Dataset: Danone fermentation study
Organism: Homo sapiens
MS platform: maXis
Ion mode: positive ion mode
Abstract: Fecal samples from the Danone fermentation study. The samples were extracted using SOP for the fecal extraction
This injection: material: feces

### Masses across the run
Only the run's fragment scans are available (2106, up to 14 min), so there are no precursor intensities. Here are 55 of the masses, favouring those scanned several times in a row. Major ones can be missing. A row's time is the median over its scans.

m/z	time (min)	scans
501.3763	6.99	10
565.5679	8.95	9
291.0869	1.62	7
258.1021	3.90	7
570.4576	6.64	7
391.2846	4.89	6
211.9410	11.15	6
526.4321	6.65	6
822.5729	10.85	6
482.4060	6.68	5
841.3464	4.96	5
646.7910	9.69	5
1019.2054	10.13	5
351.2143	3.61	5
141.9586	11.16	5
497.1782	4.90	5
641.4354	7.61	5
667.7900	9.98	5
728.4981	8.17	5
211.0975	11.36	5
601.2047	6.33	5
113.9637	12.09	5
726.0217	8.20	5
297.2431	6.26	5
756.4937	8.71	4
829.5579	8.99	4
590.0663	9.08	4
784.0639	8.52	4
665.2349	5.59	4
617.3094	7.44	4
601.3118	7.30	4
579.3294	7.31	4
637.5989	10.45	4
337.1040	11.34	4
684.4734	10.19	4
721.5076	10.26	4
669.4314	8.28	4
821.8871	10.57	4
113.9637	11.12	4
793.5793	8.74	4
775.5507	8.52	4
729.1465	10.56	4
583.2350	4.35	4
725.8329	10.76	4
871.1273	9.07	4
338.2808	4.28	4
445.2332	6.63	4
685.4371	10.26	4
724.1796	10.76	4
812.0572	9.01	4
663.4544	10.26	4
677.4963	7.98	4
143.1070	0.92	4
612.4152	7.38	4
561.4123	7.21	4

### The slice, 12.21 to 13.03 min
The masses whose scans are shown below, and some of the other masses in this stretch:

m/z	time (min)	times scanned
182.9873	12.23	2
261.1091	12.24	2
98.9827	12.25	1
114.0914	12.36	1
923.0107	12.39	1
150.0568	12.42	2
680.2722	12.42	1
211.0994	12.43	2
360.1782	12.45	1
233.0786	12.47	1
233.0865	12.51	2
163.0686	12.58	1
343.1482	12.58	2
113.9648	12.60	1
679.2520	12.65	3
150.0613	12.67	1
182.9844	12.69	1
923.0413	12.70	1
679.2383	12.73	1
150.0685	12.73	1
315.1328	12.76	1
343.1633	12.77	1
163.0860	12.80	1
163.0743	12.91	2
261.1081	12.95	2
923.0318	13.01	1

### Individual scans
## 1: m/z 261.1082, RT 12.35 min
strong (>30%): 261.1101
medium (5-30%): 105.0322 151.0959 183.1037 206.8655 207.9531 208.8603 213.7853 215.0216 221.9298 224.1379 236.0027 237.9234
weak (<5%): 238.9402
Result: Ion formula probably C13H18NaO4+. This ion alone may not settle the call.

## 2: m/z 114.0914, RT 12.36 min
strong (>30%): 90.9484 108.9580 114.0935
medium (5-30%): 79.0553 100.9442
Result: Ion formula probably C6H12NO+. This spectrum alone may not be enough to confirm it.

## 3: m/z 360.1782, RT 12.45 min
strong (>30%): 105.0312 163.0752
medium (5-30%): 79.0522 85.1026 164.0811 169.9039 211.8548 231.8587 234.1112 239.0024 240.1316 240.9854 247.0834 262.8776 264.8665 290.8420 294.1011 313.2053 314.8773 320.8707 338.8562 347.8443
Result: Tentatively Di(propylene glycol) dibenzoate, CC(COCC(C)OC(=O)c1ccccc1)OC(=O)c1ccccc1 or a related isomer (C20H22O5, [M+NH4]+). A better scan would help confirm this. (p = 0.69).
Ranked candidates for C20H22O5 [M+NH4]+: Di(propylene glycol) dibenzoate, CC(COCC(C)OC(=O)c1ccccc1)OC(=O)c1ccccc1: 0.42; 2-(2-benzoyloxypropoxy)propyl benzoate, CC(COC(=O)c1ccccc1)OCC(C)OC(=O)c1ccccc1: 0.17; 2-(1-benzoyloxypropan-2-yloxy)propyl benzoate, CC(COC(=O)c1ccccc1)OC(C)COC(=O)c1ccccc1: 0.09; 3-(3-benzoyloxypropoxy)propyl benzoate, O=C(OCCCOCCCOC(=O)c1ccccc1)c1ccccc1: 0.07; none of these: 0.25
Peaks: 163.0752 = C10H11O2+ (C10H15NO3 lost); 234.1112 = C13H16NO3+ (C7H10O2 lost)

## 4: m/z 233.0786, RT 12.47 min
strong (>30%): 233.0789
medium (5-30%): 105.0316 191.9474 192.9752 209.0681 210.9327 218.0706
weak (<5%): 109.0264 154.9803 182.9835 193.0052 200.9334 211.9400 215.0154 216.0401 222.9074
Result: The ion is C11H14NaO4+. This ion alone may not settle the call.

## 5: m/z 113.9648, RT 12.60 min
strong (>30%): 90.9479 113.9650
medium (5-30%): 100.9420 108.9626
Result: Probably not a sample metabolite as such: iron adduct ion, FeC2H4NO+. (p = 0.96)

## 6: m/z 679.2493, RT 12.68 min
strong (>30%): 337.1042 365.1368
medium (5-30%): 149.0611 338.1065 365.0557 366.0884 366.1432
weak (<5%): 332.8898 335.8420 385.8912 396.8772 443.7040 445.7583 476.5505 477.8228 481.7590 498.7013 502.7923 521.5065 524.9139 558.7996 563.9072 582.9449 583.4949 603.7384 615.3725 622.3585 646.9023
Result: Tentative formulas, best first: C35H39N2O12+ 0.08. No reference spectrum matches.

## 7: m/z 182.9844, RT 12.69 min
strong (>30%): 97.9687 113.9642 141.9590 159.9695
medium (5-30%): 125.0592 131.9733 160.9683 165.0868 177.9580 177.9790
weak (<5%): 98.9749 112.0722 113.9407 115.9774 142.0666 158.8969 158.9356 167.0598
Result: Likely inorganic or metal-containing ion. (p = 0.80)

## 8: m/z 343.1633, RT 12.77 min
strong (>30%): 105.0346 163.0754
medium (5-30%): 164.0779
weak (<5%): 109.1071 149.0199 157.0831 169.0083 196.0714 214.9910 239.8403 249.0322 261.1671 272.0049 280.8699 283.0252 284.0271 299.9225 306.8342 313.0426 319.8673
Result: C19H23N2O4+; most likely C19H22N2O4 as [M+H]+. No structure assigned. A better scan would help confirm this. (p = 0.74).
Peaks: 163.0754 = C10H11O2+ (C9H12N2O2 lost)

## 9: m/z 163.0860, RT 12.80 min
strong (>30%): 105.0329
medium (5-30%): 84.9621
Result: Ion formula probably C9H11N2O+. A better scan would help confirm this. (p = 0.73).
Peaks: 105.0329 = C7H5O+ (C2H6N2 lost)

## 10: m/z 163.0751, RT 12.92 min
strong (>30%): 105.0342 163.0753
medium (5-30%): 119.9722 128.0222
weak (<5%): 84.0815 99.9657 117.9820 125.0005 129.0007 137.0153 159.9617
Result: C10H11O2+; most likely C10H10O2 as [M+H]+. No structure assigned. (p = 0.75).
Ranked candidates for C10H10O2 [M+H]+: 1-hexa-1,3,5-triynoxybutan-2-ol, C#CC#CC#COCC(O)CC: 0.27; Benzoylacetone, CC(=O)CC(=O)c1ccccc1: 0.12; 1-(7-methoxycyclohepta-1,3,4,6-tetraen-1-yl)ethanone, COC1=CC=C=CC=C1C(C)=O: 0.09; Allyl benzoate, C=CCOC(=O)c1ccccc1: 0.09; none of these: 0.43
Peaks: 105.0342 = C7H5O+ (C3H6O lost); 163.0753 = C10H11O2+ precursor

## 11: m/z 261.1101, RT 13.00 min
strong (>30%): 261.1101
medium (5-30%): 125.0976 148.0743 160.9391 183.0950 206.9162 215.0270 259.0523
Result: The ion is C13H18NaO4+. This ion alone may not settle the call.

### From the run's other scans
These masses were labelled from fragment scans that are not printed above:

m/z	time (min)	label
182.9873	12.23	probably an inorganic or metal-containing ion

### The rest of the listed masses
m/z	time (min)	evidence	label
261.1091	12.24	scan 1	tentatively C13H18NaO4+
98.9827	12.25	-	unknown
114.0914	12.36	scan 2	tentatively C6H12NO+
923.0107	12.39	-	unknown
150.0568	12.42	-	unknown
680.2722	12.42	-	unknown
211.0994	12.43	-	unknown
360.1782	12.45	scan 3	tentatively Di(propylene glycol) dibenzoate or an isomer, C20H22O5 [M+NH4]+, usually a lab contaminant
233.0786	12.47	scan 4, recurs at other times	probably C11H14NaO4+ (perhaps background, or a peak's tail)
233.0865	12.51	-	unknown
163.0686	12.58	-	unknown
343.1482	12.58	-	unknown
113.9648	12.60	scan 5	probably an iron adduct ion
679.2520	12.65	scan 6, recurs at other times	unknown (perhaps background, or a peak's tail)
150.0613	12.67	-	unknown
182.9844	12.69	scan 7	probably an inorganic or metal-containing ion
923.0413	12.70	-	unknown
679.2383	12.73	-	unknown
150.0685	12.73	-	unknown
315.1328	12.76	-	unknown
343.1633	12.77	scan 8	probably C19H22N2O4 [M+H]+
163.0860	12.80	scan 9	tentatively C9H11N2O+
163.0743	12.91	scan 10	probably C10H10O2 [M+H]+
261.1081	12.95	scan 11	probably C13H18NaO4+
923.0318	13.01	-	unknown